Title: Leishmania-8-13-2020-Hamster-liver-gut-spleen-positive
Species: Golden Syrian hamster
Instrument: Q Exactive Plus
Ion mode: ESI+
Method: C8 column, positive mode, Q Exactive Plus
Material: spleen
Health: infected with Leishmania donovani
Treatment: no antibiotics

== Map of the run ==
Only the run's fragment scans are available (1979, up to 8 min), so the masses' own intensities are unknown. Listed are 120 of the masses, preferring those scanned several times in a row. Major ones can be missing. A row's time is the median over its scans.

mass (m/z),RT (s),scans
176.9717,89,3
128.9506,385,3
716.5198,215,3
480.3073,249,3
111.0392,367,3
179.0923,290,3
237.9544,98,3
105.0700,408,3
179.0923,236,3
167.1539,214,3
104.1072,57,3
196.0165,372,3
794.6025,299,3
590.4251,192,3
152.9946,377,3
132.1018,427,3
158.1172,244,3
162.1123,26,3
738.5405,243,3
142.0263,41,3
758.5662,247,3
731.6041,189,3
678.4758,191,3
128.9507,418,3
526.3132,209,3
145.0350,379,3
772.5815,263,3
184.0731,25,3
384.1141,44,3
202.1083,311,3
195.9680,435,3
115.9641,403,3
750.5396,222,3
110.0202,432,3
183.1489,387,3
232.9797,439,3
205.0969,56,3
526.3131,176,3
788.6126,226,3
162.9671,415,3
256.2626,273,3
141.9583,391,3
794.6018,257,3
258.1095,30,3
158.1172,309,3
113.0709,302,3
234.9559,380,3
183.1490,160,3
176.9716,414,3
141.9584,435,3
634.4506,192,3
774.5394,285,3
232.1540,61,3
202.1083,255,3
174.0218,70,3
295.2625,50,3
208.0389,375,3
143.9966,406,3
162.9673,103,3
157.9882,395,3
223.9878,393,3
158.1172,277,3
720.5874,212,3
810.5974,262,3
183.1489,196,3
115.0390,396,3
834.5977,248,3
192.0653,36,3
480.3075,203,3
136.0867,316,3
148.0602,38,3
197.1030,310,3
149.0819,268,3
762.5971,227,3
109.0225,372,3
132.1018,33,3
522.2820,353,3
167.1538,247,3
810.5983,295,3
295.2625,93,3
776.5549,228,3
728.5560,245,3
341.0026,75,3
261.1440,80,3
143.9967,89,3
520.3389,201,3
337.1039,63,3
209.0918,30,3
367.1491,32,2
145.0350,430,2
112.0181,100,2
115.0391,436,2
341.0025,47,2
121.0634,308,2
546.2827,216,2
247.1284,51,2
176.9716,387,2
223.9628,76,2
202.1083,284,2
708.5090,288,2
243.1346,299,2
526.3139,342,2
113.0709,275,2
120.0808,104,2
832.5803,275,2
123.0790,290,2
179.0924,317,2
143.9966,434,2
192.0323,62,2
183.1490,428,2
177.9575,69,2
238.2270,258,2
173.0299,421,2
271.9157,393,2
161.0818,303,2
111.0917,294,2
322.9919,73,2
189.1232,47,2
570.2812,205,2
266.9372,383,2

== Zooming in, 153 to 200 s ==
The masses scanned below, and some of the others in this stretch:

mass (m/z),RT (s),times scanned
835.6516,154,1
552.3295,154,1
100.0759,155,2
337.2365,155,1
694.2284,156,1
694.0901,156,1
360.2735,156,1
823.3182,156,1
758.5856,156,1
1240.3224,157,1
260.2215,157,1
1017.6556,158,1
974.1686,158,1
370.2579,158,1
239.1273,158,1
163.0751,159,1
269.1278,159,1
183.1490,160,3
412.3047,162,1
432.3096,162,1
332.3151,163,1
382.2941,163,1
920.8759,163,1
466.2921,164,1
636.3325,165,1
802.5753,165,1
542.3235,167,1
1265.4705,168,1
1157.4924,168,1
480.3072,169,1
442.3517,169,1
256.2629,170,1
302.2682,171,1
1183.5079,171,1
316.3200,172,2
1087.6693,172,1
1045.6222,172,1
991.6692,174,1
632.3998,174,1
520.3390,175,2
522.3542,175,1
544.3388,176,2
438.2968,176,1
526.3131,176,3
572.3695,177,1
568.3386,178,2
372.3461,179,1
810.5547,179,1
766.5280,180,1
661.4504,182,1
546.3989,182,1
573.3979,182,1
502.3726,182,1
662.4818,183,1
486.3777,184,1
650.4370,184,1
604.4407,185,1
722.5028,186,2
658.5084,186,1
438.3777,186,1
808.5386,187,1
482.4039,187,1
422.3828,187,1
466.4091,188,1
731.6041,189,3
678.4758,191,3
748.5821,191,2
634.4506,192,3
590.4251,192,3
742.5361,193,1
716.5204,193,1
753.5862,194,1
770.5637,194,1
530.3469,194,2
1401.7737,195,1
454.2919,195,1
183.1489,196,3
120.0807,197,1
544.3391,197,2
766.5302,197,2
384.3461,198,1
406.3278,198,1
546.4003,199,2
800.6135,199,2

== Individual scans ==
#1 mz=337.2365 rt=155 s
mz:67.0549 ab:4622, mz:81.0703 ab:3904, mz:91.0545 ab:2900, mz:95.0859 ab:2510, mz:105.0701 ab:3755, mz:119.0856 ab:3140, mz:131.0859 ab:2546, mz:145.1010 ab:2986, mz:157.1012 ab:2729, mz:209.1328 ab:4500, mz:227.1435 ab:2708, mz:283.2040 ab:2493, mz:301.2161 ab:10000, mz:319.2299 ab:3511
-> C20H32O4, seen as [M+H]+. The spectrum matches PGB1, C(CCCC1=C(C=CC(O)CCCCC)CCC1=O)CCC(=O)O (MSI level 2). Stereochemistry is not determined.
Peak assignments:
67.0549 C5H7+
81.0703 C6H9+
91.0545 C7H7+
95.0859 C7H11+
105.0701 C8H9+
119.0856 C9H11+
131.0859 C10H11+
145.1010 C11H13+
157.1012 C12H13+
301.2161 C20H29O2+

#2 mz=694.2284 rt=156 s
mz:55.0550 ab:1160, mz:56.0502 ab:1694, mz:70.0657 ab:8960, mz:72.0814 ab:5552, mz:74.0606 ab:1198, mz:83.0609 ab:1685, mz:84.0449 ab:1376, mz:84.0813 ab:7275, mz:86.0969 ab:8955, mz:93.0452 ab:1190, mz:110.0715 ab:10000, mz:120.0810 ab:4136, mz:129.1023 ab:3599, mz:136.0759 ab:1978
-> By mass alone: 120.0810 C8H10N+, 110.0715 C5H8N3+, 93.0452 C5H5N2+, 86.0969 C5H12N+, 84.0813 C5H10N+, 84.0449 C4H6NO+, 83.0609 C4H7N2+, 74.0606 C3H8NO+, 72.0814 C4H10N+, 70.0657 C4H8N+, 56.0502 C3H6N+, 55.0550 C4H7+. Candidate ion formulas, none certain: C27H40N3O18+ 0.15. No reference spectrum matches.

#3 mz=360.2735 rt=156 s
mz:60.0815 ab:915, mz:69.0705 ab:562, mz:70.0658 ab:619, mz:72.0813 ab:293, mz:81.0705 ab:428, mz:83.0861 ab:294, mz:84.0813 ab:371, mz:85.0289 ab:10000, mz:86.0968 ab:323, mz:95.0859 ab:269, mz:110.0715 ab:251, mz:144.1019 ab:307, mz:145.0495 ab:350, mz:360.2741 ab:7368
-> Fragments are those of a acylcarnitine. Mass fits CAR 12:0;O, C19H37NO5, as [M+H]+.
Peak assignments:
60.0815 C3H10N+
69.0705 C5H9+
70.0658 C4H8N+
81.0705 C6H9+
85.0289 C4H5O2+
360.2741 precursor

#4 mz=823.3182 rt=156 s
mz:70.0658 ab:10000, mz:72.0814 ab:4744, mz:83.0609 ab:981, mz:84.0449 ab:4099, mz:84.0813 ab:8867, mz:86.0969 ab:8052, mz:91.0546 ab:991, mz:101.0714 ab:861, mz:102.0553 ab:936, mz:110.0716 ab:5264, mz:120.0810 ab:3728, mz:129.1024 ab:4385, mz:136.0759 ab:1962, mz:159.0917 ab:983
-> By mass alone: 159.0917 C10H11N2+, 120.0810 C8H10N+, 110.0716 C5H8N3+, 102.0553 C4H8NO2+, 101.0714 C4H9N2O+, 91.0546 C7H7+, 86.0969 C5H12N+, 84.0813 C5H10N+, 84.0449 C4H6NO+, 83.0609 C4H7N2+, 72.0814 C4H10N+, 70.0658 C4H8N+. No confident formula. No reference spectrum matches.

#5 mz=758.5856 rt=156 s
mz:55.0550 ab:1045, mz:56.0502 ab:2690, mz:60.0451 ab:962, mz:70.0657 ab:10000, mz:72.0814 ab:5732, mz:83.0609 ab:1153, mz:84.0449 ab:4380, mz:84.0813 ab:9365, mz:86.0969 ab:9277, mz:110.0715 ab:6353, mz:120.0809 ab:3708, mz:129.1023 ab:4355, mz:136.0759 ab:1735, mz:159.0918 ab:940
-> By mass alone: 159.0918 C10H11N2+, 120.0809 C8H10N+, 110.0715 C5H8N3+, 86.0969 C5H12N+, 84.0813 C5H10N+, 84.0449 C4H6NO+, 83.0609 C4H7N2+, 72.0814 C4H10N+, 70.0657 C4H8N+, 60.0451 C2H6NO+, 56.0502 C3H6N+, 55.0550 C4H7+. No confident formula. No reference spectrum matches.

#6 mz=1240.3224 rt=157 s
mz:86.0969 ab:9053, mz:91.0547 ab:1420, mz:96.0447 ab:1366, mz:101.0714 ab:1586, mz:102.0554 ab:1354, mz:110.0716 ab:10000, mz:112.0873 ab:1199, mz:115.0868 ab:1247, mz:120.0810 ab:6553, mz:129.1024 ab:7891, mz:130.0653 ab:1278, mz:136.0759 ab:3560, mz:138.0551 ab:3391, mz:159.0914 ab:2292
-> By mass alone: 159.0914 C10H11N2+, 130.0653 C9H8N+, 120.0810 C8H10N+, 115.0868 C5H11N2O+, 112.0873 C5H10N3+, 110.0716 C5H8N3+, 102.0554 C4H8NO2+, 101.0714 C4H9N2O+, 96.0447 C5H6NO+, 91.0547 C7H7+, 86.0969 C5H12N+. No confident formula. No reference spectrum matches.

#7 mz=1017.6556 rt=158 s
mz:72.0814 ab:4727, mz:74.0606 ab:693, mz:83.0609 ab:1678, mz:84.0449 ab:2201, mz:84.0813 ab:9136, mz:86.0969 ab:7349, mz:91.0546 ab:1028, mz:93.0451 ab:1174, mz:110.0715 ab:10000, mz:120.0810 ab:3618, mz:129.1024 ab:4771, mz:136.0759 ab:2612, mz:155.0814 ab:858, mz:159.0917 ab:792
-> By mass alone: 159.0917 C10H11N2+, 120.0810 C8H10N+, 110.0715 C5H8N3+, 93.0451 C5H5N2+, 91.0546 C7H7+, 86.0969 C5H12N+, 84.0813 C5H10N+, 84.0449 C4H6NO+, 83.0609 C4H7N2+, 74.0606 C3H8NO+, 72.0814 C4H10N+. No confident formula. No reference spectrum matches.

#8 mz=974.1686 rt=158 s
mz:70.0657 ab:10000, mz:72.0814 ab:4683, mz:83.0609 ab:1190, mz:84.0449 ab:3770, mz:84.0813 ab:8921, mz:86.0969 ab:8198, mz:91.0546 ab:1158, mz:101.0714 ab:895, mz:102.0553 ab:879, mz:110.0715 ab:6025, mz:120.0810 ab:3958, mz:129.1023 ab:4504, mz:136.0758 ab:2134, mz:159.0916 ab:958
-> By mass alone: 159.0916 C10H11N2+, 120.0810 C8H10N+, 110.0715 C5H8N3+, 102.0553 C4H8NO2+, 101.0714 C4H9N2O+, 91.0546 C7H7+, 86.0969 C5H12N+, 84.0813 C5H10N+, 84.0449 C4H6NO+, 83.0609 C4H7N2+, 72.0814 C4H10N+, 70.0657 C4H8N+. No confident formula. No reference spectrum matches.

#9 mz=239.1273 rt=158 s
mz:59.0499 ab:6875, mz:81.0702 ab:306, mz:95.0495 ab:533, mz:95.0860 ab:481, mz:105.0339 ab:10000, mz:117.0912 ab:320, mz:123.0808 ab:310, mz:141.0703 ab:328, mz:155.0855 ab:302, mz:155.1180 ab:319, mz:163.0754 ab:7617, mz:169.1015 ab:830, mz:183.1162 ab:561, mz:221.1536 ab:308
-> C13H19O4+; most likely C13H18O4 as [M+H]+. No structure assigned. Estimated probability 0.95.
Candidates for C13H18O4 [M+H]+, with the chance of each:
2-[2-(2-methoxyethoxy)ethoxy]-1-phenylethanone, COCCOCCOCC(=O)c1ccccc1 0.14
1-(2-hydroxypropoxy)propan-2-yl benzoate, CC(O)COCC(C)OC(=O)c1ccccc1 0.09
none of these 0.77
Peak assignments:
59.0499 C3H7O+
95.0495 C6H7O+
95.0860 C7H11+
105.0339 C7H5O+
163.0754 C10H11O2+

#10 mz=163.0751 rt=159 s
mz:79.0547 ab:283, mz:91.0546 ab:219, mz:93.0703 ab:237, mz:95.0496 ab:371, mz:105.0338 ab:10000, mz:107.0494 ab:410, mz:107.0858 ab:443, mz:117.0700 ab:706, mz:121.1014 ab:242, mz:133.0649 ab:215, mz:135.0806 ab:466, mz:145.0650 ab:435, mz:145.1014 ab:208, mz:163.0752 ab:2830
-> Composition C10H11O2+; not identified further. Possibly formed in the source. Estimated probability 1.00.
Peak assignments:
105.0338 C7H5O+
107.0494 C7H7O+
107.0858 C8H11+
117.0700 C9H9+
135.0806 C9H11O+
145.0650 C10H9O+
163.0752 precursor

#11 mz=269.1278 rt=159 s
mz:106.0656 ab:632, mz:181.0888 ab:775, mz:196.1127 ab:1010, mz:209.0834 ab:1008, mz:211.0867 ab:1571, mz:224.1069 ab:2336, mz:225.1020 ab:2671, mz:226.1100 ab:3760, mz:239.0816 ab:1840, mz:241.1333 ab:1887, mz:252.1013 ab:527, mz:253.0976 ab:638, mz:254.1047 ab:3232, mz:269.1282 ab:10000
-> C16H17N2O2+; most likely C16H16N2O2 as [M+H]+. No structure assigned. Estimated probability 0.77.
Peak assignments:
106.0656 C7H8N+
181.0888 C13H11N+•
196.1127 C14H14N+
209.0834 C14H11NO+•
211.0867 C13H11N2O+
224.1069 C15H14NO+
225.1020 C14H13N2O+
226.1100 C14H14N2O+•
239.0816 C14H11N2O2+
241.1333 C15H17N2O+
253.0976 C15H13N2O2+
254.1047 C15H14N2O2+•
269.1282 precursor

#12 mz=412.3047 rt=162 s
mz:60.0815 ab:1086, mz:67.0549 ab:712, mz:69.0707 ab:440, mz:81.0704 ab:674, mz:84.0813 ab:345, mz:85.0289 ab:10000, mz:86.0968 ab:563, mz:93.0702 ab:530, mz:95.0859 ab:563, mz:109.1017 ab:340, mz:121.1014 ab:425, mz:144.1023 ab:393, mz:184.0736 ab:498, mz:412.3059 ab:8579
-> Level 3: CAR 16:2;O | C23H41NO5 | [M+H]+. The places of the oxygens and of any double bond are not determined.
Peak assignments:
60.0815 C3H10N+
67.0549 C5H7+
69.0707 C5H9+
81.0704 C6H9+
85.0289 C4H5O2+
86.0968 C5H12N+
93.0702 C7H9+
95.0859 C7H11+
121.1014 C9H13+
412.3059 precursor

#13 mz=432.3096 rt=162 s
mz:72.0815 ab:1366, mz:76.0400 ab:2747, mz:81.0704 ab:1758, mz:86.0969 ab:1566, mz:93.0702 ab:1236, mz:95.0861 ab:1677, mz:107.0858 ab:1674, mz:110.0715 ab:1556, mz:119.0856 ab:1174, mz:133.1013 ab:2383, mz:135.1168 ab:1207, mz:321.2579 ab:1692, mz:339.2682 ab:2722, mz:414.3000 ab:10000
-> Composition C26H42NO4+; not identified further. Estimated probability 1.00.
Peak assignments:
72.0815 C4H10N+
76.0400 C2H6NO2+
81.0704 C6H9+
86.0969 C5H12N+
93.0702 C7H9+
95.0861 C7H11+
107.0858 C8H11+
119.0856 C9H11+
133.1013 C10H13+
135.1168 C10H15+
321.2579 C24H33+
339.2682 C24H35O+
414.3000 C26H40NO3+

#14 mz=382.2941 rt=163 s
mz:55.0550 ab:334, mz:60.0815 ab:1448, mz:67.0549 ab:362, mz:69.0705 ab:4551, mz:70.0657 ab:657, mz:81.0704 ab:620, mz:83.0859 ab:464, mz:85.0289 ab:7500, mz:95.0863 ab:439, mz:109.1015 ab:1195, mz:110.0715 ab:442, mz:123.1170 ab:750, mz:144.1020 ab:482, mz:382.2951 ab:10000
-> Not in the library, but it fragments like CAR 18:2 offset by -42.0470 = -C3H6. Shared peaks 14, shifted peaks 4. Ion C22H40NO4+, neutral C22H39NO4. Likely change: C3H6 fewer (shorter chain). The link is tentative.
Peak assignments:
55.0550 C4H7+
60.0815 C3H10N+
67.0549 C5H7+
69.0705 C5H9+
81.0704 C6H9+
83.0859 C6H11+
85.0289 C4H5O2+
95.0863 C7H11+
109.1015 C8H13+
123.1170 C9H15+
144.1020 C7H14NO2+
382.2951 precursor

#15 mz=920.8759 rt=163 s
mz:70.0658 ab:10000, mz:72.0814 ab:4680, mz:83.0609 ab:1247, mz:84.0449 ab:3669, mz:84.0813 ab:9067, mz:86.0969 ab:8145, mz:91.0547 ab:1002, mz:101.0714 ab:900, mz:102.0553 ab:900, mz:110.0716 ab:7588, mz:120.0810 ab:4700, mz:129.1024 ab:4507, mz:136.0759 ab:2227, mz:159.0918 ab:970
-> By mass alone: 159.0918 C10H11N2+, 120.0810 C8H10N+, 110.0716 C5H8N3+, 102.0553 C4H8NO2+, 101.0714 C4H9N2O+, 91.0547 C7H7+, 86.0969 C5H12N+, 84.0813 C5H10N+, 84.0449 C4H6NO+, 83.0609 C4H7N2+, 72.0814 C4H10N+, 70.0658 C4H8N+. No confident formula. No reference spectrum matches.

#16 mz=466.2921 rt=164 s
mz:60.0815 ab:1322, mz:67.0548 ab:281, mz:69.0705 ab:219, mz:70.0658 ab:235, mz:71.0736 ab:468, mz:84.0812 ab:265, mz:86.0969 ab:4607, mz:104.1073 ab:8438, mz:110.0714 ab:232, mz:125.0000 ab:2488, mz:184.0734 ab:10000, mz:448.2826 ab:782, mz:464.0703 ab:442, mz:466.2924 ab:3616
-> Fragments are those of a lysophosphatidylcholine. Mass fits LPC 14:1, C22H44NO7P, as [M+H]+.
Peak assignments:
60.0815 C3H10N+
86.0969 C5H12N+
104.1073 C5H14NO+
125.0000 C2H6O4P+
184.0734 C5H15NO4P+
448.2826 C22H43NO6P+
466.2924 precursor

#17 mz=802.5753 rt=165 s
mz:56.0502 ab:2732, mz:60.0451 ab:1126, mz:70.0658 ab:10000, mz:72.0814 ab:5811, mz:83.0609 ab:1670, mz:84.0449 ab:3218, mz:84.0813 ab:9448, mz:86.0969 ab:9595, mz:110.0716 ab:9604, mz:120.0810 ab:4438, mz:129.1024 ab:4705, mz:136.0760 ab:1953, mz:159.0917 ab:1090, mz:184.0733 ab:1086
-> By mass alone: 159.0917 C10H11N2+, 136.0760 C8H10NO+, 120.0810 C8H10N+, 110.0716 C5H8N3+, 86.0969 C5H12N+, 84.0813 C5H10N+, 84.0449 C4H6NO+, 83.0609 C4H7N2+, 72.0814 C4H10N+, 70.0658 C4H8N+, 60.0451 C2H6NO+, 56.0502 C3H6N+. No confident formula. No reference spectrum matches.

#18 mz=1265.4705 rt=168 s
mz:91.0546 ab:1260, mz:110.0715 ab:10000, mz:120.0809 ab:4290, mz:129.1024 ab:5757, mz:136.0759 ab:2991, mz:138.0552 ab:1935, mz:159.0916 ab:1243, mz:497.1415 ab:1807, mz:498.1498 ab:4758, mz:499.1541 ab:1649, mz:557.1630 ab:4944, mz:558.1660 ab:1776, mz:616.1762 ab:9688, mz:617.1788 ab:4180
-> By mass alone: 159.0916 C10H11N2+, 120.0809 C8H10N+, 110.0715 C5H8N3+, 91.0546 C7H7+. No confident formula. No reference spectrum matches.

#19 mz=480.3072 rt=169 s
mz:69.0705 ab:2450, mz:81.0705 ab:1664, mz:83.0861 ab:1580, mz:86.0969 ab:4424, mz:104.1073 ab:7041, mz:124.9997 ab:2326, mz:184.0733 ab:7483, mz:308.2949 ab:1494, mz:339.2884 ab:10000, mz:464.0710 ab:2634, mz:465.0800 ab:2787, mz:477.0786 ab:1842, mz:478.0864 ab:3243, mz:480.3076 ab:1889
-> Composition C23H47NO7P+; not identified further. Estimated probability 0.99. Class: Glycerophospholipids.
Peak assignments:
69.0705 C5H9+
81.0705 C6H9+
83.0861 C6H11+
86.0969 C5H12N+
104.1073 C5H14NO+
124.9997 C2H6O4P+
184.0733 C5H15NO4P+
308.2949 C20H38NO+
480.3076 precursor

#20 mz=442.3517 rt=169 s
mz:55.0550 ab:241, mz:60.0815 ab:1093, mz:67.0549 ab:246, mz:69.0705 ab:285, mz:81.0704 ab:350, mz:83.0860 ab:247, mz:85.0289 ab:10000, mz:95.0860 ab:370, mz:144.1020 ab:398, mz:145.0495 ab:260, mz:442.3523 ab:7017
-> Lipid: CAR 18:1;O (C25H47NO5, [M+H]+). The places of the oxygens and of any double bond are not determined.
Peak assignments:
60.0815 C3H10N+
85.0289 C4H5O2+
442.3523 precursor

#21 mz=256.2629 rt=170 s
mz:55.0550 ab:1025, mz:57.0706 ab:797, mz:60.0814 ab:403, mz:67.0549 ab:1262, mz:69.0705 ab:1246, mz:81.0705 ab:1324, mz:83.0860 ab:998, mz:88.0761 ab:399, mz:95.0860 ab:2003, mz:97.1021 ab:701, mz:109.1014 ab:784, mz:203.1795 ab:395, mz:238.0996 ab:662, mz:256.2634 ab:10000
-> C16H34NO+; most likely C16H33NO as [M+H]+. No structure assigned. Estimated probability 0.74.
Peak assignments:
55.0550 C4H7+
57.0706 C4H9+
60.0814 C3H10N+
67.0549 C5H7+
69.0705 C5H9+
81.0705 C6H9+
83.0860 C6H11+
88.0761 C4H10NO+
95.0860 C7H11+
97.1021 C7H13+
109.1014 C8H13+
256.2634 precursor

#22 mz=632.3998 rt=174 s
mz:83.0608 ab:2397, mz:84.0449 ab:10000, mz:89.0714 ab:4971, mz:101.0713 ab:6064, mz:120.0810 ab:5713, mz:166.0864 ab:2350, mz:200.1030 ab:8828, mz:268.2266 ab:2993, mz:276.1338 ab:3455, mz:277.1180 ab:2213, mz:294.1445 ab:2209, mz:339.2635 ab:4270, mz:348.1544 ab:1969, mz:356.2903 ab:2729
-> Likely CCCCCCCCCCCCCC(=O)NCC(=O)NC(C)C(=O)NC(CCC(N)=O)C(=O)NC(Cc1ccccc1)C(=O)O or a close isomer (C33H53N5O7, [M+H]+). Estimated probability 0.72.
Peak assignments:
83.0608 C4H7N2+
84.0449 C4H6NO+
89.0714 C3H9N2O+
101.0713 C4H9N2O+
120.0810 C8H10N+
166.0864 C9H12NO2+
200.1030 C8H14N3O3+
276.1338 C14H18N3O3+
294.1445 C14H20N3O4+
356.2903 C19H38N3O3+

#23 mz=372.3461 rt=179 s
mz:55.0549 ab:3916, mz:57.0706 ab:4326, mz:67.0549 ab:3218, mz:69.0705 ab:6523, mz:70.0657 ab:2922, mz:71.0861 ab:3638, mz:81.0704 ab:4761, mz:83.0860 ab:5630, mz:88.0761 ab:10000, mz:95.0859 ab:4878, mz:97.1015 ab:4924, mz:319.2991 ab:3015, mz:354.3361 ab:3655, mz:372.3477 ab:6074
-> Composition C22H46NO3+; not identified further. Estimated probability 0.99.
Peak assignments:
55.0549 C4H7+
57.0706 C4H9+
67.0549 C5H7+
69.0705 C5H9+
71.0861 C5H11+
81.0704 C6H9+
83.0860 C6H11+
95.0859 C7H11+
97.1015 C7H13+
319.2991 C22H39O+
354.3361 C22H44NO2+
372.3477 precursor

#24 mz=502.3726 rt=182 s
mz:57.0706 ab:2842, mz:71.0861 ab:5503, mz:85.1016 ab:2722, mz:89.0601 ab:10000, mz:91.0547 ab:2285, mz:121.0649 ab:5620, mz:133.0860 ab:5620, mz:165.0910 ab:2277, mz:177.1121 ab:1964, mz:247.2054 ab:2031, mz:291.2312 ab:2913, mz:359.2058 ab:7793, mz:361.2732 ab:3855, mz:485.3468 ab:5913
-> Composition C27H52NO7+; not identified further. Estimated probability 1.00.
Peak assignments:
57.0706 C4H9+
71.0861 C5H11+
85.1016 C6H13+
91.0547 C7H7+
121.0649 C8H9O+
165.0910 C10H13O2+
247.2054 C17H27O+
359.2058 C18H31O7+
485.3468 C27H49O7+

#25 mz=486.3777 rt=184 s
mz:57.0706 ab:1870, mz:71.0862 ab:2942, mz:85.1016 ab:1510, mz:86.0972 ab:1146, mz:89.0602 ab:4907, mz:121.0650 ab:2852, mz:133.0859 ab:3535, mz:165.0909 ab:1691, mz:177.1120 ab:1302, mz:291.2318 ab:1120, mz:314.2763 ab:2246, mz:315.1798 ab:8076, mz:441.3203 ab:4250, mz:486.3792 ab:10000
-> C27H52NO6+; most likely C27H48O6 as [M+NH4]+. No structure assigned. Estimated probability 0.91.
Peak assignments:
57.0706 C4H9+
71.0862 C5H11+
85.1016 C6H13+
121.0650 C8H9O+
165.0909 C10H13O2+
315.1798 C16H27O6+
441.3203 C25H45O6+
486.3792 precursor

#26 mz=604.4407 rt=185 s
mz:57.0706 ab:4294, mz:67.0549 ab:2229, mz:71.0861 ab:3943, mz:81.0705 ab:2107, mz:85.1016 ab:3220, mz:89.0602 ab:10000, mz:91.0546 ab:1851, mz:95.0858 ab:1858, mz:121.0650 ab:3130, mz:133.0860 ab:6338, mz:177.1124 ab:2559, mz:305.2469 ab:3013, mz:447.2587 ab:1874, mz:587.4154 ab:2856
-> Ion formula probably C32H62NO9+. Estimated probability 0.79.
Peak assignments:
57.0706 C4H9+
67.0549 C5H7+
71.0861 C5H11+
81.0705 C6H9+
85.1016 C6H13+
91.0546 C7H7+
95.0858 C7H11+
121.0650 C8H9O+
305.2469 C20H33O2+
447.2587 C22H39O9+
587.4154 C32H59O9+

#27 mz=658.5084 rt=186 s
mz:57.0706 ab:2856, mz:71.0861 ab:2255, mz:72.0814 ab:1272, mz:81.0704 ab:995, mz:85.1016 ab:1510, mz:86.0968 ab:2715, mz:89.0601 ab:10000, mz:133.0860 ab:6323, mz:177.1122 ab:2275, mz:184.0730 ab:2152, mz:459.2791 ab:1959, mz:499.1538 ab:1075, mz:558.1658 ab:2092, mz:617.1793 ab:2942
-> Composition C33H72NO11+; not identified further. Estimated probability 0.99.
Peak assignments:
57.0706 C4H9+
71.0861 C5H11+
81.0704 C6H9+
85.1016 C6H13+
89.0601 C4H9O2+
133.0860 C6H13O3+
177.1122 C8H17O4+
459.2791 C20H43O11+

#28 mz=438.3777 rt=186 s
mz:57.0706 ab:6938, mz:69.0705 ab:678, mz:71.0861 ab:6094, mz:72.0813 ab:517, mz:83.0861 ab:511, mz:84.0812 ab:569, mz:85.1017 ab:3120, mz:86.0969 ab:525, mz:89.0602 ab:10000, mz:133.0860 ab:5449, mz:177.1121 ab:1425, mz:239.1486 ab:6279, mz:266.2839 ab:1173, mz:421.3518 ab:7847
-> C23H52NO6+; most likely C23H48O6 as [M+NH4]+. No structure assigned. Estimated probability 0.98. Class: Organooxygen compounds.
Peak assignments:
57.0706 C4H9+
69.0705 C5H9+
71.0861 C5H11+
83.0861 C6H11+
85.1017 C6H13+
239.1486 C10H23O6+
421.3518 C23H49O6+

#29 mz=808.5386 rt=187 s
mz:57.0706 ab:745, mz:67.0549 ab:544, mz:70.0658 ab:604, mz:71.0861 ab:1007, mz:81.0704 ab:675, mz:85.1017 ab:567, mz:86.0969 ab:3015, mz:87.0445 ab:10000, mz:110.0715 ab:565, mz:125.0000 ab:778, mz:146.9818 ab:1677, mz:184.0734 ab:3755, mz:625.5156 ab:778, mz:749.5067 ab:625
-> By mass alone: 110.0715 C5H8N3+, 87.0445 C4H7O2+, 86.0969 C5H12N+, 85.1017 C6H13+, 81.0704 C6H9+, 71.0861 C5H11+, 70.0658 C4H8N+, 67.0549 C5H7+, 57.0706 C4H9+. No confident formula. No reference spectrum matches.

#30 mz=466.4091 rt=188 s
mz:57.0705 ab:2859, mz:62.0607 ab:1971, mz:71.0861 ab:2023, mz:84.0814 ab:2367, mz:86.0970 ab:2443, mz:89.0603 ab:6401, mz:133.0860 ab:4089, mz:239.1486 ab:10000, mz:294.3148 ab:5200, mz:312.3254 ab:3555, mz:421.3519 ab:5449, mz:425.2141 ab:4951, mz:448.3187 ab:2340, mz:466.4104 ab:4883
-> Ion formula probably C25H56NO6+. Estimated probability 0.59.
Peak assignments:
57.0705 C4H9+
71.0861 C5H11+
239.1486 C10H23O6+
421.3519 C23H49O6+
466.4104 precursor

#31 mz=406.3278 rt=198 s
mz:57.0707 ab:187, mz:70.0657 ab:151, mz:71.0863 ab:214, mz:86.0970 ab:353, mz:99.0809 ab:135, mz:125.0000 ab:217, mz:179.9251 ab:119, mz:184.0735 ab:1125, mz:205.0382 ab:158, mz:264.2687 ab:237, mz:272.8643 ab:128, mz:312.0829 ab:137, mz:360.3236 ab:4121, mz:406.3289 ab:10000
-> Mass differences fit CH2O2 to 360.3236. By mass alone: 86.0970 C5H12N+, 71.0863 C5H11+. Candidate ion formulas, none certain: C23H45NNaO3+ 0.10. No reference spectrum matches.

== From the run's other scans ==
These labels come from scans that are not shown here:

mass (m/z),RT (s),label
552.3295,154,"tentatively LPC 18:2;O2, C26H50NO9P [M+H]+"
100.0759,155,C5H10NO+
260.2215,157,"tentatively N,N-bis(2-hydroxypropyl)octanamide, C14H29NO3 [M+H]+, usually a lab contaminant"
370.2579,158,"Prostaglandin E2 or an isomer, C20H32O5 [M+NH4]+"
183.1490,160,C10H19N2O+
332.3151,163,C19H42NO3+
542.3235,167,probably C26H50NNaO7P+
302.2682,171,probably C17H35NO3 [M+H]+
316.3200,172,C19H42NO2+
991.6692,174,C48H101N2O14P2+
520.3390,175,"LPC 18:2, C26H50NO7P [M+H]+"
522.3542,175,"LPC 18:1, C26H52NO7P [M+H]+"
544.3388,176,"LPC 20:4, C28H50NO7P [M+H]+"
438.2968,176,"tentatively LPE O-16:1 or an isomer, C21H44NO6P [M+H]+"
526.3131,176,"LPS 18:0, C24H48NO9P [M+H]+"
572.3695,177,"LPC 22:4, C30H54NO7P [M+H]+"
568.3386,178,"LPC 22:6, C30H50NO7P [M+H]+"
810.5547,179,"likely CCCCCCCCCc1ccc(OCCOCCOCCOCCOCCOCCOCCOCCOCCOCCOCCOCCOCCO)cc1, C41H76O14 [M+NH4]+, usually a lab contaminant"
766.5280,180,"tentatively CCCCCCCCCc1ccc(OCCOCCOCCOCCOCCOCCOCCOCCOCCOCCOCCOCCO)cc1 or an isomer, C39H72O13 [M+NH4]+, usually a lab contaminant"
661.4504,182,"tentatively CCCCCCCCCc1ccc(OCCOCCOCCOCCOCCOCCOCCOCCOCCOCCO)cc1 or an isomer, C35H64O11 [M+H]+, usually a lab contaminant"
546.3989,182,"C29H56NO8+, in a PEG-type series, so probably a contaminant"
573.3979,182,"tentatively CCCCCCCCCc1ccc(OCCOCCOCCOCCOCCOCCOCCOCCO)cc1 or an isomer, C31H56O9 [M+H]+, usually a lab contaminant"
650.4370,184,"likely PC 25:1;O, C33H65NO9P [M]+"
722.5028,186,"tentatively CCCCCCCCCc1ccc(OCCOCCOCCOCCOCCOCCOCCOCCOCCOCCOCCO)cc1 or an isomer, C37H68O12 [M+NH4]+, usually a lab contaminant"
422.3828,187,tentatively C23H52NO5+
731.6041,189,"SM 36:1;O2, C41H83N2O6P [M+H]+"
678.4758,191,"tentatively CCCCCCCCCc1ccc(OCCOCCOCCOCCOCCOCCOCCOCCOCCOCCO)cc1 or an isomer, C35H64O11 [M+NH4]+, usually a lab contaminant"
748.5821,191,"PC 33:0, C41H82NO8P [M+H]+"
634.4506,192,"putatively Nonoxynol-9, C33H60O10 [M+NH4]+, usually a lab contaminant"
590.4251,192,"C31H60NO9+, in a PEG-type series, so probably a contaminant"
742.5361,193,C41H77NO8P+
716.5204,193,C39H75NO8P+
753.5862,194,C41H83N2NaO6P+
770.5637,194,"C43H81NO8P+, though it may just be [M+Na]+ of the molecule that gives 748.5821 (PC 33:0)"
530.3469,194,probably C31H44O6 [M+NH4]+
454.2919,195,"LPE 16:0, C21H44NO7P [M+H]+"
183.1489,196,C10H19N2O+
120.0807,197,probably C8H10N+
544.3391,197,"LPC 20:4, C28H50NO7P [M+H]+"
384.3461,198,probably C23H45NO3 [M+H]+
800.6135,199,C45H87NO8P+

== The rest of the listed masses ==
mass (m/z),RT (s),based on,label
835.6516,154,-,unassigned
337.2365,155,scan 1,"putatively PGB1, C20H32O4 [M+H]+"
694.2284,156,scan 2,unassigned
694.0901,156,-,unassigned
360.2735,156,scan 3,"CAR 12:0;O, C19H37NO5 [M+H]+"
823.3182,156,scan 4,unassigned
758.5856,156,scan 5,unassigned
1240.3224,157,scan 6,unassigned
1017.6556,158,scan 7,unassigned
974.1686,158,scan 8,unassigned
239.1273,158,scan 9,probably C13H18O4 [M+H]+
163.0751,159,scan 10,C10H11O2+
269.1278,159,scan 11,probably C16H16N2O2 [M+H]+
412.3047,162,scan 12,"CAR 16:2;O, C23H41NO5 [M+H]+"
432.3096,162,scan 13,C26H42NO4+
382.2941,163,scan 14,C22H40NO4+
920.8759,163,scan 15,unassigned
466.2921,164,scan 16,"LPC 14:1, C22H44NO7P [M+H]+"
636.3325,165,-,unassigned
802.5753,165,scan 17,unassigned
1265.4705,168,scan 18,unassigned
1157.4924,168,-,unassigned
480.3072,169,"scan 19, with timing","C23H47NO7P+, though it may just be [M+K]+ of the molecule that gives 442.3517 (CAR 18:1;O)"
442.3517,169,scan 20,"CAR 18:1;O, C25H47NO5 [M+H]+"
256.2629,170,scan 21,probably C16H33NO [M+H]+
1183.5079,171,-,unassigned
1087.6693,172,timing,probably [2M+H]+ of the molecule that gives 544.3388 (LPC 20:4)
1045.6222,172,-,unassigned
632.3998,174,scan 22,"likely CCCCCCCCCCCCCC(=O)NCC(=O)NC(C)C(=O)NC(CCC(N)=O)C(=O)NC(Cc1ccccc1)C(=O)O or an isomer, C33H53N5O7 [M+H]+"
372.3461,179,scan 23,C22H46NO3+
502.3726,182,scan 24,"C27H52NO7+, in a PEG-type series, so probably a contaminant"
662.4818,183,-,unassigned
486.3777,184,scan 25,probably C27H48O6 [M+NH4]+
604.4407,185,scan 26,tentatively C32H62NO9+
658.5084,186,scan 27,C33H72NO11+
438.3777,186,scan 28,probably C23H48O6 [M+NH4]+
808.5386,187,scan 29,unassigned
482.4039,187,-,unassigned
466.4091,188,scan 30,tentatively C25H56NO6+
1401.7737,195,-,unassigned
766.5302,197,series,"probably a PEG-type polymer or detergent, one of a series with steps of C2H4O"
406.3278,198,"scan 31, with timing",probably [M+Na]+ of the molecule that gives 384.3461 (C23H45NO3)
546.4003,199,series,"probably a PEG-type polymer or detergent, one of a series with steps of C2H4O"

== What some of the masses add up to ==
- At 176 s, 2 masses probably come from one molecule, LPC 20:4 (C28H50NO7P): 544.3388 [M+H]+ and 1087.6693 [2M+H]+.
- At 198 s, 2 masses probably come from one molecule, C23H45NO3: 384.3461 [M+H]+ and 406.3278 [M+Na]+.